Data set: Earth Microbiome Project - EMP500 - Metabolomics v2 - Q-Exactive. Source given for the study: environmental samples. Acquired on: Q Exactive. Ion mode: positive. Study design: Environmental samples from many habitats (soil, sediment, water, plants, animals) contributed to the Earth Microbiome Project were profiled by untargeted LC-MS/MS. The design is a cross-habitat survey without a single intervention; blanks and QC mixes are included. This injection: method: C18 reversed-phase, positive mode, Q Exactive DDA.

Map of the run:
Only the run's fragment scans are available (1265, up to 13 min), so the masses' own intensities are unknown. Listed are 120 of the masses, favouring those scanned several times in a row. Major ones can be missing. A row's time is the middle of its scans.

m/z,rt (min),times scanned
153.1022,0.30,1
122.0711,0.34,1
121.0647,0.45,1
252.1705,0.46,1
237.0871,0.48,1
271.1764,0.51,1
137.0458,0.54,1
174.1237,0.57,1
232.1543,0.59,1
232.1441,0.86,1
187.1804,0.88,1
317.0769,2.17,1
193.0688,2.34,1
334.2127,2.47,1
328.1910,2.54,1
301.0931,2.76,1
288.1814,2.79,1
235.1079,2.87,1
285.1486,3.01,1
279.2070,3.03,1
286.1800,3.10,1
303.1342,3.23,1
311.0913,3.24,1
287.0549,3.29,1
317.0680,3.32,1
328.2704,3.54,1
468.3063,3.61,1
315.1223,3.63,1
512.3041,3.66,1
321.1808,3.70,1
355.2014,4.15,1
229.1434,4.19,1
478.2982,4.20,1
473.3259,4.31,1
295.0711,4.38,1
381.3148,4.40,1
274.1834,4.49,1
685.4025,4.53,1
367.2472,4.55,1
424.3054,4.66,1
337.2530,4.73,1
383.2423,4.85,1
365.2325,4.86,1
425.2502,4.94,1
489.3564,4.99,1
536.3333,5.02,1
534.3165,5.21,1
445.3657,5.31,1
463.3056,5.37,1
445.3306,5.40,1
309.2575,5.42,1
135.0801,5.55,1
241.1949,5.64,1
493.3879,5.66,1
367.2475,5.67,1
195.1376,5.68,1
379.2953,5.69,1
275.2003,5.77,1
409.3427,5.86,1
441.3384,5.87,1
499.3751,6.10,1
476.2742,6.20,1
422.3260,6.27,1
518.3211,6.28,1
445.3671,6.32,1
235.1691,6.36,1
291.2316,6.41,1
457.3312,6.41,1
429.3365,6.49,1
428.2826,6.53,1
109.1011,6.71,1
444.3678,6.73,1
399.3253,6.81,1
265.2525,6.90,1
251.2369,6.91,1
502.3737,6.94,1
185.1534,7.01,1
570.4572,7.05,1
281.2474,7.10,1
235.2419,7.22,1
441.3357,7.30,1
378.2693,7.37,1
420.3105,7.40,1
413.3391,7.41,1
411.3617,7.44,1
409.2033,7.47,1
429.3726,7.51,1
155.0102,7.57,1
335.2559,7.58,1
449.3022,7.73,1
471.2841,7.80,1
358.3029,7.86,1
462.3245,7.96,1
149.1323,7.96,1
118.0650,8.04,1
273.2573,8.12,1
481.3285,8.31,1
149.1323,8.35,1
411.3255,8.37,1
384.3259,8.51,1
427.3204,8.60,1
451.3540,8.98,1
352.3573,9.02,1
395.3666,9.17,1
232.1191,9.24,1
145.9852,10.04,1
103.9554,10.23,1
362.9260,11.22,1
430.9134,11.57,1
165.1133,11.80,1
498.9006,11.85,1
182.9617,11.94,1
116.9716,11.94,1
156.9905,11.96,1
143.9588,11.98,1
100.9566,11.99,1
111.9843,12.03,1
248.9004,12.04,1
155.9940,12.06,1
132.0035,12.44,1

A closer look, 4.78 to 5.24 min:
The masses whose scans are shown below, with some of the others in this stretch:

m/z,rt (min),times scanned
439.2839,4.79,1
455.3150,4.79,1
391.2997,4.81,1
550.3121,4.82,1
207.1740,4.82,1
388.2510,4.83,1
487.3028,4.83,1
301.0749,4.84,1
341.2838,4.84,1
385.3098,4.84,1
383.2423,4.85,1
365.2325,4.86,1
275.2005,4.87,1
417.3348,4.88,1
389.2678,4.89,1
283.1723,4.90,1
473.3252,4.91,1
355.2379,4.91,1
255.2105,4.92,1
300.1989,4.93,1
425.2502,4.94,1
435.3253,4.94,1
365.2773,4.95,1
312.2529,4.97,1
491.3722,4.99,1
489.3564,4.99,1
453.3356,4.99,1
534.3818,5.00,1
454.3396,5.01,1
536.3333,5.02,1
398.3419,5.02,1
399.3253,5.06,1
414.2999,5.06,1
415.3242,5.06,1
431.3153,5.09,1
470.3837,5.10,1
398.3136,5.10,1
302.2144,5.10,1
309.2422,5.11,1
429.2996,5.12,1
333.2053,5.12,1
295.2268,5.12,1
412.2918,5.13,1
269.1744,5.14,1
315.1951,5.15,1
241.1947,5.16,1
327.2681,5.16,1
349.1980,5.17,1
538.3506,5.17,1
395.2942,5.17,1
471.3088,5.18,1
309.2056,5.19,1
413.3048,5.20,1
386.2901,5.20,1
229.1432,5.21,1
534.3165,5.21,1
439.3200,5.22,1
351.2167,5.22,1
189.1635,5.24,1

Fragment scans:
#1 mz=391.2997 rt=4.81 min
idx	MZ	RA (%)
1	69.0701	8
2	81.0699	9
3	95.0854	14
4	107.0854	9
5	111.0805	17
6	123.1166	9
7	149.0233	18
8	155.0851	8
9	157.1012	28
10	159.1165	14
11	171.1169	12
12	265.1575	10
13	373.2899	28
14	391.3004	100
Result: Tentative composition C28H39O+. Another ion of the same compound would help confirm this. Confidence 0.54.
Peak formulas, by exact mass:
391.3004 precursor
373.2899 C28H37+ (loss of H2O)
265.1575 C19H21O+
171.1169 C13H15+
159.1165 C12H15+
157.1012 C12H13+
155.0851 C12H11+
123.1166 C9H15+
111.0805 C7H11O+
107.0854 C8H11+
95.0854 C7H11+
81.0699 C6H9+
69.0701 C5H9+

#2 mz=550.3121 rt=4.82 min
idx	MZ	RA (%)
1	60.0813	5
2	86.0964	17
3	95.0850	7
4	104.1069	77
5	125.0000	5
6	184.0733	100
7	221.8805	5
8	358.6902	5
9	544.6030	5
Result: Ion formula C26H49NO9P+; adduct and structure open. Confidence 0.93. Likely class: Glycerophospholipids.
Peak formulas, by exact mass:
184.0733 C5H15NO4P+
125.0000 C2H6O4P+
104.1069 C5H14NO+
95.0850 C7H11+
86.0964 C5H12N+
60.0813 C3H10N+

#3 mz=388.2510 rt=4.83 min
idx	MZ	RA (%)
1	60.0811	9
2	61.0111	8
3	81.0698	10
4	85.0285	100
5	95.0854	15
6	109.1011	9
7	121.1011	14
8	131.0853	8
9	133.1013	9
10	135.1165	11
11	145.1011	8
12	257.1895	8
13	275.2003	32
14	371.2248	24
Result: Tentative composition C20H38NO4S+. Another ion of the same compound would help confirm this. Confidence 0.90.
Peak formulas, by exact mass:
371.2248 C20H35O4S+ (loss of NH3)
275.2003 C18H27O2+
257.1895 C18H25O+
145.1011 C11H13+
133.1013 C10H13+
131.0853 C10H11+
109.1011 C8H13+
95.0854 C7H11+
85.0285 C4H5O2+
81.0698 C6H9+
61.0111 C2H5S+
60.0811 C3H10N+

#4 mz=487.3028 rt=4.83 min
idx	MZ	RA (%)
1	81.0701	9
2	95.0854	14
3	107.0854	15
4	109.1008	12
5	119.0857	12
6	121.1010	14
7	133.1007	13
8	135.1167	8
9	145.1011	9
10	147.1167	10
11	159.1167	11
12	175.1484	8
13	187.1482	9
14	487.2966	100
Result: Candidate ion formulas, none certain: C22H48O9P+, score 0.56; C27H44NaO6+, score 0.17. If right, neutral C22H47O9P, [M+H]+. If C22H48O9P+: peaks explained: 187.1482 C14H19+, 175.1484 C13H19+, 159.1167 C12H15+, 147.1167 C11H15+, 145.1011 C11H13+, 133.1007 C10H13+, 119.0857 C9H11+, 109.1008 C8H13+, 107.0854 C8H11+, 95.0854 C7H11+, 81.0701 C6H9+. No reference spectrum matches.

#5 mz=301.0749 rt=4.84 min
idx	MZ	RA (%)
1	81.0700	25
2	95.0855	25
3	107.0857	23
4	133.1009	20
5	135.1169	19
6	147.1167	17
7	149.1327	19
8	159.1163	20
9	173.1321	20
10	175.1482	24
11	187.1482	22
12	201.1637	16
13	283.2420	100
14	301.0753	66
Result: Tentative composition C18H15NaOP+. Another ion of the same compound would help confirm this.

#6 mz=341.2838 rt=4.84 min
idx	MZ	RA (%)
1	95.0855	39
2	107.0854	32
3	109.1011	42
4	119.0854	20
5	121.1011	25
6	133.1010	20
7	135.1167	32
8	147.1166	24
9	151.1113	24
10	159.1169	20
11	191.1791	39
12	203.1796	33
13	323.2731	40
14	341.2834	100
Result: Ion formula C24H37O+; adduct and structure open. Confidence 0.99.
Peak formulas, by exact mass:
341.2834 precursor
323.2731 C24H35+ (loss of H2O)
203.1796 C15H23+
191.1791 C14H23+
159.1169 C12H15+
151.1113 C10H15O+
147.1166 C11H15+
133.1010 C10H13+
119.0854 C9H11+
109.1011 C8H13+
107.0854 C8H11+
95.0855 C7H11+

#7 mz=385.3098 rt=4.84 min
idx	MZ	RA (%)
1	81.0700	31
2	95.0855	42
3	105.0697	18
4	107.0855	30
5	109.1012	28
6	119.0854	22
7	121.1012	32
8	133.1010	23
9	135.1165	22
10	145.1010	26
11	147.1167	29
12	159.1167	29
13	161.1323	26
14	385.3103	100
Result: Ion formula C26H41O2+; adduct and structure open. Confidence 1.00.
Peak formulas, by exact mass:
385.3103 precursor
161.1323 C12H17+
159.1167 C12H15+
147.1167 C11H15+
145.1010 C11H13+
133.1010 C10H13+
119.0854 C9H11+
109.1012 C8H13+
107.0855 C8H11+
105.0697 C8H9+
95.0855 C7H11+
81.0700 C6H9+

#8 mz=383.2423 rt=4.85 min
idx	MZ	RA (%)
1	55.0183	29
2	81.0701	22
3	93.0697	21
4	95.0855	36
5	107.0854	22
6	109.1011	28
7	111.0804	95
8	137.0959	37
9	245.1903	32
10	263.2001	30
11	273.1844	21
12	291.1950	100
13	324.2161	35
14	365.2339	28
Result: Ion formula C21H35O6+; adduct and structure open. Confidence 0.95.
Peak formulas, by exact mass:
291.1950 C18H27O3+ (loss of C3H8O3)
273.1844 C18H25O2+
263.2001 C17H27O2+
245.1903 C17H25O+
137.0959 C9H13O+
111.0804 C7H11O+
109.1011 C8H13+
107.0854 C8H11+
95.0855 C7H11+
93.0697 C7H9+
81.0701 C6H9+
55.0183 C3H3O+

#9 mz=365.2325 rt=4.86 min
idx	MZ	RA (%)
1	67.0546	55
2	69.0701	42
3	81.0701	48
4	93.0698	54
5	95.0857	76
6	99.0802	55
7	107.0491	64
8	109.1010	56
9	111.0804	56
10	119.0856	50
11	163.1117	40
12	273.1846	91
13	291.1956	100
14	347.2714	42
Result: Tentative composition C21H33O5+. This scan alone may not settle the call. Confidence 0.70.
Peak formulas, by exact mass:
291.1956 C18H27O3+ (loss of C3H6O2)
273.1846 C18H25O2+ (loss of C3H8O3)
163.1117 C11H15O+
119.0856 C9H11+
111.0804 C7H11O+
109.1010 C8H13+
107.0491 C7H7O+
99.0802 C6H11O+
95.0857 C7H11+
93.0698 C7H9+
81.0701 C6H9+
69.0701 C5H9+
67.0546 C5H7+

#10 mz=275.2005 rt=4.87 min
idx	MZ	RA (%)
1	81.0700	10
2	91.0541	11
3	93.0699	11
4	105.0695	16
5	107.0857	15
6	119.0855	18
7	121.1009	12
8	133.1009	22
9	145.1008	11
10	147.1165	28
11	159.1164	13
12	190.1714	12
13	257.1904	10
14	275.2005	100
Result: Ion formula C18H27O2+; adduct and structure open. Confidence 1.00.
Peak formulas, by exact mass:
275.2005 precursor
257.1904 C18H25O+ (loss of H2O)
190.1714 C14H22+•
159.1164 C12H15+
147.1165 C11H15+
145.1008 C11H13+
133.1009 C10H13+
119.0855 C9H11+
107.0857 C8H11+
105.0695 C8H9+
93.0699 C7H9+
91.0541 C7H7+
81.0700 C6H9+

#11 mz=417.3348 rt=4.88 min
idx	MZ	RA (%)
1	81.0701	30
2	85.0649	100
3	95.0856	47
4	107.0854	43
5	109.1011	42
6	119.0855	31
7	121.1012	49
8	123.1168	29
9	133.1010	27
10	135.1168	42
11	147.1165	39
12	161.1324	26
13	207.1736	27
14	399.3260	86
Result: Best formula C27H44O3 as [M+H]+; not identified further.
Peak formulas, by exact mass:
399.3260 C27H43O2+ (loss of H2O)
207.1736 C14H23O+
161.1324 C12H17+
147.1165 C11H15+
133.1010 C10H13+
123.1168 C9H15+
119.0855 C9H11+
109.1011 C8H13+
107.0854 C8H11+
95.0856 C7H11+
85.0649 C5H9O+
81.0701 C6H9+

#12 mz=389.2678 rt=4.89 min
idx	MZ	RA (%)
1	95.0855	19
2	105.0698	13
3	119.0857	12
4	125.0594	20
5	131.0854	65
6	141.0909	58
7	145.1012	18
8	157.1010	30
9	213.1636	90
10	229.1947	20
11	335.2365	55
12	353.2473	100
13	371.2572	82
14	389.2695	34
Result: Ion formula C24H37O4+; adduct and structure open. Confidence 1.00.
Peak formulas, by exact mass:
389.2695 precursor
371.2572 C24H35O3+ (loss of H2O)
353.2473 C24H33O2+ (loss of 2 H2O)
335.2365 C24H31O+ (loss of 3 H2O)
229.1947 C17H25+
213.1636 C16H21+
157.1010 C12H13+
145.1012 C11H13+
141.0909 C8H13O2+
131.0854 C10H11+
125.0594 C7H9O2+
119.0857 C9H11+
105.0698 C8H9+
95.0855 C7H11+
Ranked candidates:
CC(CCC(=O)O)C1CCC2C3CCC4CCC(=O)C(=O)C4(C)C3CCC12C as [M+H]+, p=0.15
CC(CCC(=O)O)C1CCC2C3CCC4CC(=O)C(=O)CC4(C)C3CCC12C as [M+H]+, p=0.06
3beta-Hydroxy-7-oxochol-5-en-24-oic Acid, CC(CCC(=O)O)C1CCC2C3C(=O)C=C4CC(O)CCC4(C)C3CCC12C as [M+H]+, p=0.04
CC(CCC(=O)O)C1CCC2C3C(=O)C(O)C4CC(O)CCC4(C)C3CCC12C as [M+H-H2O]+, p=0.04
9(11),(5beta)-Cholenic acid-3alpha-ol-12-one, CC(CCC(=O)O)C1CCC2C3CCC4CC(O)CCC4(C)C3=CC(=O)C12C as [M+H]+, p=0.04
other, p=0.67

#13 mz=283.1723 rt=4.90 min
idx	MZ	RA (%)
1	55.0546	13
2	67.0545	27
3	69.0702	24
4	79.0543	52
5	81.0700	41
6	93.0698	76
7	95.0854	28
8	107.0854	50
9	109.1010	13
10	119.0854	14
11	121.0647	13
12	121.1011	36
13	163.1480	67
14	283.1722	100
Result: Tentative composition C16H27O2S+. Another ion of the same compound would help confirm this. Confidence 0.85.
Peak formulas, by exact mass:
283.1722 precursor
163.1480 C12H19+
121.0647 C8H9O+
119.0854 C9H11+
109.1010 C8H13+
107.0854 C8H11+
95.0854 C7H11+
93.0698 C7H9+
81.0700 C6H9+
79.0543 C6H7+
69.0702 C5H9+
67.0545 C5H7+
55.0546 C4H7+

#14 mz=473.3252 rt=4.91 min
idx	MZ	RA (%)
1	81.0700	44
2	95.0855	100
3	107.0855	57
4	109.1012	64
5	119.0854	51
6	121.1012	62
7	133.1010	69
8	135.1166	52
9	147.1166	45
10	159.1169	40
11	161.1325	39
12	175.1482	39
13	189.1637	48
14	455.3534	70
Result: Tentative composition C29H45O5+. Confidence 0.78.
Peak formulas, by exact mass:
189.1637 C14H21+
175.1482 C13H19+
161.1325 C12H17+
159.1169 C12H15+
147.1166 C11H15+
133.1010 C10H13+
119.0854 C9H11+
109.1012 C8H13+
107.0855 C8H11+
95.0855 C7H11+
81.0700 C6H9+

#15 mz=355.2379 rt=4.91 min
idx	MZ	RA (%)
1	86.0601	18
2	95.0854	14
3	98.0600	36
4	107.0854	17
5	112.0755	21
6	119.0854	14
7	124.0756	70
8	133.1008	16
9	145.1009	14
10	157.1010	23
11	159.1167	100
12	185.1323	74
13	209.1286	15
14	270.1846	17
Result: Tentative composition C22H31N2O2+. This scan alone may not settle the call. Confidence 0.80.
Peak formulas, by exact mass:
270.1846 C18H24NO+ (loss of C4H7NO)
209.1286 C11H17N2O2+
185.1323 C14H17+
159.1167 C12H15+
157.1010 C12H13+
145.1009 C11H13+
133.1008 C10H13+
124.0756 C7H10NO+
119.0854 C9H11+
112.0755 C6H10NO+
107.0854 C8H11+
98.0600 C5H8NO+
95.0854 C7H11+
86.0601 C4H8NO+

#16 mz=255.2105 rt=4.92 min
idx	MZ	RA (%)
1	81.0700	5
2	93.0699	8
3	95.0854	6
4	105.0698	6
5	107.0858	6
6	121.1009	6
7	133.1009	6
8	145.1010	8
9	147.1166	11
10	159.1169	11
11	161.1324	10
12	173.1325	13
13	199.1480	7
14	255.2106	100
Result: Ion formula C19H27+; adduct and structure open. Confidence 1.00. Likely class: Steroids and steroid derivatives.
Peak formulas, by exact mass:
255.2106 precursor
199.1480 C15H19+ (loss of C4H8)
173.1325 C13H17+ (loss of C6H10)
161.1324 C12H17+ (loss of C7H10)
159.1169 C12H15+ (loss of C7H12)
147.1166 C11H15+
145.1010 C11H13+
133.1009 C10H13+
107.0858 C8H11+
105.0698 C8H9+
95.0854 C7H11+
93.0699 C7H9+
81.0700 C6H9+

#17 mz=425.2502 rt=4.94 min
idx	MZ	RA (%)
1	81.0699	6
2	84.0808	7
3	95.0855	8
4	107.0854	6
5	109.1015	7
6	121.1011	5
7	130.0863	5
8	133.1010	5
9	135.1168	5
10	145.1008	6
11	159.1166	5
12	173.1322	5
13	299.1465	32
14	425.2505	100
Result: Fragments with one fitting formula: 173.1322 C13H17+, 159.1166 C12H15+, 145.1008 C11H13+, 133.1010 C10H13+, 130.0863 C6H12NO2+, 109.1015 C8H13+, 107.0854 C8H11+, 95.0855 C7H11+, 84.0808 C5H10N+, 81.0699 C6H9+. No formula scored well. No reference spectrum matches.

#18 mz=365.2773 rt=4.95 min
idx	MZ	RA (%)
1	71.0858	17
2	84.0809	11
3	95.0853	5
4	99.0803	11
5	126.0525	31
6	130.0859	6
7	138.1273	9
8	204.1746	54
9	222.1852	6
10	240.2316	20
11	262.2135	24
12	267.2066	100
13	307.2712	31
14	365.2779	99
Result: Likely Lauramidopropyl betaine, CCCCCCCCCCCC(=O)NCCC[N+](C)(C)CC(=O)[O-] or a close isomer (C19H38N2O3, [M+Na]+). This scan alone may not settle the call. Confidence 0.82.
Peak formulas, by exact mass:
365.2779 precursor
307.2712 C17H36N2NaO+ (loss of C2H2O2)
267.2066 C15H27N2O2+
262.2135 C15H29NNaO+
240.2316 C15H30NO+
222.1852 C14H24NO+
138.1273 C9H16N+
130.0859 C6H12NO2+
126.0525 C4H9NNaO2+
99.0803 C6H11O+
95.0853 C7H11+
84.0809 C5H10N+
71.0858 C5H11+

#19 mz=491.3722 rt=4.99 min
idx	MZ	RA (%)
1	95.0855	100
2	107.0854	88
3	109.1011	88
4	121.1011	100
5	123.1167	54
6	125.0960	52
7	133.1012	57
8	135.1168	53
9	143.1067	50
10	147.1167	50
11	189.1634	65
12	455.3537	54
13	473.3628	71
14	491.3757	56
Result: Level 3: related to the [M+H-H2O]+ ion of Protopanaxatriol, CC(C)=CCCC(C)(O)C1CCC2(C)C1C(O)CC1C3(C)CCC(O)C(C)(C)C3C(O)CC12C, with +O2 (+31.9898 Da). That gives C30H51O5+. Suggests two more oxygens. Treat the relationship as a lead only.
Peak formulas, by exact mass:
491.3757 precursor
473.3628 C30H49O4+ (loss of H2O)
189.1634 C14H21+
147.1167 C11H15+
133.1012 C10H13+
123.1167 C9H15+
109.1011 C8H13+
107.0854 C8H11+
95.0855 C7H11+

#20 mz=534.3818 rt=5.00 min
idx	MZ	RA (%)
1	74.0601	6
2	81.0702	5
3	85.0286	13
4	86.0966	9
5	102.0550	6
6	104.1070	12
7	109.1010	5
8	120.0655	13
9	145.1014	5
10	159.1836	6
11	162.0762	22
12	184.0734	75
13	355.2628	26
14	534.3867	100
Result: Fragments with one fitting formula: 162.0762 C6H12NO4+, 145.1014 C11H13+, 120.0655 C4H10NO3+, 109.1010 C8H13+, 104.1070 C5H14NO+, 102.0550 C4H8NO2+, 86.0966 C5H12N+, 85.0286 C4H5O2+, 81.0702 C6H9+, 74.0601 C3H8NO+. Candidate ion formulas, none certain: C28H56NO6S+, score 0.47. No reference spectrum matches.

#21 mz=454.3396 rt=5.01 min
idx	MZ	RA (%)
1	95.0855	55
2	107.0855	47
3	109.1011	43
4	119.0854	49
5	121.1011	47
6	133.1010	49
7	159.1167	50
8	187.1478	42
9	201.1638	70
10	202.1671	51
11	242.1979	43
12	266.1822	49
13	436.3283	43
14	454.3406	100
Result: Ion formula C30H45O3+; adduct and structure open. The selected precursor is its M+1 isotope peak. Confidence 0.98.

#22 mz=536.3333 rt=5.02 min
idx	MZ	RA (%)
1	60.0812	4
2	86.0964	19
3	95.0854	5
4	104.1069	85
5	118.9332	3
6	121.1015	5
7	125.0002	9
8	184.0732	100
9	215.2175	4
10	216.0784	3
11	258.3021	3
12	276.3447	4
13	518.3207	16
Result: A weak lead: LPC 18:2;O, C26H50NO8P, [M+H]+. Confidence 0.95.
Peak formulas, by exact mass:
184.0732 C5H15NO4P+
125.0002 C2H6O4P+
104.1069 C5H14NO+
95.0854 C7H11+
86.0964 C5H12N+

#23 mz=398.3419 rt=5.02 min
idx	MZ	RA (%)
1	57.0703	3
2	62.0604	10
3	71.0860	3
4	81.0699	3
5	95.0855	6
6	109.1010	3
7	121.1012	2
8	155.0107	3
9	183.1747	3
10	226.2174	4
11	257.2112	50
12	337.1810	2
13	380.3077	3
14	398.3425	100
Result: Fragments with one fitting formula: 109.1010 C8H13+, 95.0855 C7H11+, 81.0699 C6H9+, 71.0860 C5H11+, 62.0604 C2H8NO+, 57.0703 C4H9+. No formula scored well. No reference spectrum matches.

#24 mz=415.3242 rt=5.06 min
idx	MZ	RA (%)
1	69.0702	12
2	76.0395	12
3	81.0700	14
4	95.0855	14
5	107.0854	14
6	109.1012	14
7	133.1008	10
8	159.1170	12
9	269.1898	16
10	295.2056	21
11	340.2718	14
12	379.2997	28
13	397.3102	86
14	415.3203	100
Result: Fragments with one fitting formula: 159.1170 C12H15+, 133.1008 C10H13+, 109.1012 C8H13+, 107.0854 C8H11+, 95.0855 C7H11+, 81.0700 C6H9+, 76.0395 C2H6NO2+, 69.0702 C5H9+. No formula scored well. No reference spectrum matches.

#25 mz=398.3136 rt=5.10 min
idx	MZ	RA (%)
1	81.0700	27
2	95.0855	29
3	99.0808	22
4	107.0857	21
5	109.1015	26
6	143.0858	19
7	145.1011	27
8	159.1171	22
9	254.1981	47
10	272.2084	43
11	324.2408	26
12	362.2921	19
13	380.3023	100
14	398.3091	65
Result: Tentative composition C27H41O2+. The selected precursor is its M+1 isotope peak. Confidence 0.85.

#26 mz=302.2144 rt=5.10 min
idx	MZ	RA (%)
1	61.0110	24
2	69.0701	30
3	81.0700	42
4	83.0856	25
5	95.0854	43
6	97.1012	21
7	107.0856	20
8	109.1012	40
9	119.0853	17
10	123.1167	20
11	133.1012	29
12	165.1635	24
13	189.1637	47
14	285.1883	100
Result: Tentative composition C16H32NO2S+. Confidence 0.81.
Peak formulas, by exact mass:
285.1883 C16H29O2S+ (loss of NH3)
189.1637 C14H21+
165.1635 C12H21+
133.1012 C10H13+
123.1167 C9H15+
119.0853 C9H11+
109.1012 C8H13+
107.0856 C8H11+
97.1012 C7H13+
95.0854 C7H11+
83.0856 C6H11+
81.0700 C6H9+
69.0701 C5H9+
61.0110 C2H5S+

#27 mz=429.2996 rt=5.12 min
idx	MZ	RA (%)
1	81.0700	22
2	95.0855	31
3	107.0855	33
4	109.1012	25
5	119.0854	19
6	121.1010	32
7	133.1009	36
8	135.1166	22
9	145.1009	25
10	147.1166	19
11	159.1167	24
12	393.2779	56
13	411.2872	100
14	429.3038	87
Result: Precursor loses 2 H2O to 393.2779. Fragments with one fitting formula: 159.1167 C12H15+, 147.1166 C11H15+, 145.1009 C11H13+, 133.1009 C10H13+, 119.0854 C9H11+, 109.1012 C8H13+, 107.0855 C8H11+, 95.0855 C7H11+, 81.0700 C6H9+. No formula scored well. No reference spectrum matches.

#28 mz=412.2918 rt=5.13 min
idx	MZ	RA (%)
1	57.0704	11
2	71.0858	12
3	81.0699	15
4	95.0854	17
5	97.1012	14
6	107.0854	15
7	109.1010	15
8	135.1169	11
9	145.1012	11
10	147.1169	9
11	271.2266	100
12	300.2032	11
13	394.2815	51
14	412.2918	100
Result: Tentative composition C20H38N5O4+. Confidence 0.84.
Peak formulas, by exact mass:
412.2918 precursor
394.2815 C20H36N5O3+ (loss of H2O)
300.2032 C13H26N5O3+
271.2266 C16H31O3+
147.1169 C11H15+
145.1012 C11H13+
109.1010 C8H13+
107.0854 C8H11+
97.1012 C7H13+
95.0854 C7H11+
81.0699 C6H9+
71.0858 C5H11+
57.0704 C4H9+

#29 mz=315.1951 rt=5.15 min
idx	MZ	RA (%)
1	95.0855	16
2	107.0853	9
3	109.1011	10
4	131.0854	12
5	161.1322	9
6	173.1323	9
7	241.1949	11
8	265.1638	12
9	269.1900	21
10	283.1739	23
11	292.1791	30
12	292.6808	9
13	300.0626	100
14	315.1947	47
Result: Ion formula C20H27O3+; adduct and structure open.

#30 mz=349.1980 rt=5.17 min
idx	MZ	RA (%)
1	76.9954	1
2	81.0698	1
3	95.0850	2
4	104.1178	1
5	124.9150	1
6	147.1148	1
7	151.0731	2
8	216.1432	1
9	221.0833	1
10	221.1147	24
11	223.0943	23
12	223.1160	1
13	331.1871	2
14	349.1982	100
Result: Ion C18H30NaO5+, likely [M+Na]+ of C18H30O5; structure open. Confidence 0.81.
Peak formulas, by exact mass:
349.1982 precursor
331.1871 C18H28NaO4+ (loss of H2O)
223.0943 C10H16NaO4+
221.1147 C11H18NaO3+
151.0731 C7H12NaO2+
95.0850 C7H11+
81.0698 C6H9+

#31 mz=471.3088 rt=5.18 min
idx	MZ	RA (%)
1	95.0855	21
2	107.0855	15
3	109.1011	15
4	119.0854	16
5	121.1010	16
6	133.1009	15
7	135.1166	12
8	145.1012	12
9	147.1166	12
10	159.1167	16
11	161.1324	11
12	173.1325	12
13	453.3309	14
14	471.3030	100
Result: Fragments with one fitting formula: 173.1325 C13H17+, 161.1324 C12H17+, 159.1167 C12H15+, 147.1166 C11H15+, 145.1012 C11H13+, 133.1009 C10H13+, 119.0854 C9H11+, 109.1011 C8H13+, 107.0855 C8H11+, 95.0855 C7H11+. Candidate ion formulas, none certain: C29H43O5+, score 0.28. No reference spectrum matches.

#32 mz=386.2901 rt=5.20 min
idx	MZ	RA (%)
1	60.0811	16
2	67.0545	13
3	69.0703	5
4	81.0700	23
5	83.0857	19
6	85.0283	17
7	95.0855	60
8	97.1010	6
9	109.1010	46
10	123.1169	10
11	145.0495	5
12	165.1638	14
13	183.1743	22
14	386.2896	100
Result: Ion formula C21H40NO5+; adduct and structure open. Confidence 1.00. Likely class: Fatty Acyls.
Peak formulas, by exact mass:
386.2896 precursor
183.1743 C12H23O+
165.1638 C12H21+
145.0495 C6H9O4+
123.1169 C9H15+
109.1010 C8H13+
97.1010 C7H13+
95.0855 C7H11+
85.0283 C4H5O2+
83.0857 C6H11+
81.0700 C6H9+
69.0703 C5H9+
67.0545 C5H7+
60.0811 C3H10N+

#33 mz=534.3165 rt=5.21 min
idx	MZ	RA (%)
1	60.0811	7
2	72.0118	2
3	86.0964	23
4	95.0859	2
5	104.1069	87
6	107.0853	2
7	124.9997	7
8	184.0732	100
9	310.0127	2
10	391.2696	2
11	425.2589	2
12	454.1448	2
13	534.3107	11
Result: Probably PC 18:2, C26H48NO8P, as [M+H]+. Confidence 0.88.
Peak formulas, by exact mass:
184.0732 C5H15NO4P+
124.9997 C2H6O4P+
104.1069 C5H14NO+
86.0964 C5H12N+
60.0811 C3H10N+

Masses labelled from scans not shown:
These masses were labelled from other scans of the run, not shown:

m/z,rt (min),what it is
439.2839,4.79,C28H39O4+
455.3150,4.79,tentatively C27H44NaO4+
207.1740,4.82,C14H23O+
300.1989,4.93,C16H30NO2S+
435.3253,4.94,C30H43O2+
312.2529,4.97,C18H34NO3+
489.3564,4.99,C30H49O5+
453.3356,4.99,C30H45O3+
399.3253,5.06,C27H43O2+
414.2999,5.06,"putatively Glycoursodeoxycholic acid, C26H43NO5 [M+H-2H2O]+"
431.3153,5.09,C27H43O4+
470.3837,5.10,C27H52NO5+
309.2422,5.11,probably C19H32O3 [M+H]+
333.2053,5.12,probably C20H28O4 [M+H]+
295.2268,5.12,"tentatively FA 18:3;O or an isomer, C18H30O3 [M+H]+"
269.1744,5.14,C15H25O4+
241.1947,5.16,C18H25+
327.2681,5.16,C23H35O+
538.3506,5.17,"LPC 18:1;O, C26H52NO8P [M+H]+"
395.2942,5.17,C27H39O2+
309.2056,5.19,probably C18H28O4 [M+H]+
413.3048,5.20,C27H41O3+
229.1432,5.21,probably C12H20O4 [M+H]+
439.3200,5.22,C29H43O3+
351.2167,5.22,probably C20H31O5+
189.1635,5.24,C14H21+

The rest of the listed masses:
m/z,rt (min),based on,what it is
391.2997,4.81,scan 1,tentatively C28H39O+
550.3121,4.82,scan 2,C26H49NO9P+
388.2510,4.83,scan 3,tentatively C20H38NO4S+
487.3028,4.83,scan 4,unlabelled
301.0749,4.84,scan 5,tentatively C18H15NaOP+
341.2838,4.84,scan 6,C24H37O+
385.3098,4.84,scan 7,C26H41O2+
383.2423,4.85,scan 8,C21H35O6+
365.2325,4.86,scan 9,tentatively C21H33O5+
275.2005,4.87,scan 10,C18H27O2+
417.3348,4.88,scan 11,probably C27H44O3 [M+H]+
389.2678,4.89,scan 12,C24H37O4+
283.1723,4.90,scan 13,tentatively C16H27O2S+
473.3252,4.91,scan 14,tentatively C29H45O5+
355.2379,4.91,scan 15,tentatively C22H31N2O2+
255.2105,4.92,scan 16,C19H27+
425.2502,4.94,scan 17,unlabelled
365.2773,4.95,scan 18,"likely Lauramidopropyl betaine or an isomer, C19H38N2O3 [M+Na]+, usually a lab contaminant"
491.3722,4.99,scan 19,C30H51O5+
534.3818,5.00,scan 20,unlabelled
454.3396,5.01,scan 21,perhaps an isotope peak of C30H45O3+
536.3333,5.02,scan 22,"tentatively LPC 18:2;O, C26H50NO8P [M+H]+"
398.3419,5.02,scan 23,unlabelled
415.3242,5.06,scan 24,unlabelled
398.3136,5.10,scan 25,perhaps an isotope peak of C27H41O2+
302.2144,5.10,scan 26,tentatively C16H32NO2S+
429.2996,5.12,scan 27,unlabelled
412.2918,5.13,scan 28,tentatively C20H38N5O4+
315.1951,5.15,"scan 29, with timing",probably [M+H-H2O]+ of the molecule that gives 333.2053 (C20H28O4)
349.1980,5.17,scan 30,probably C18H30O5 [M+Na]+
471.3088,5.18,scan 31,unlabelled
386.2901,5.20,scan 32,C21H40NO5+
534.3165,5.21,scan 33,"likely PC 18:2, C26H48NO8P [M+H]+"

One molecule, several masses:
- At 5.12 min, 2 masses probably come from one molecule, C20H28O4: 333.2053 [M+H]+ and 315.1951 [M+H-H2O]+.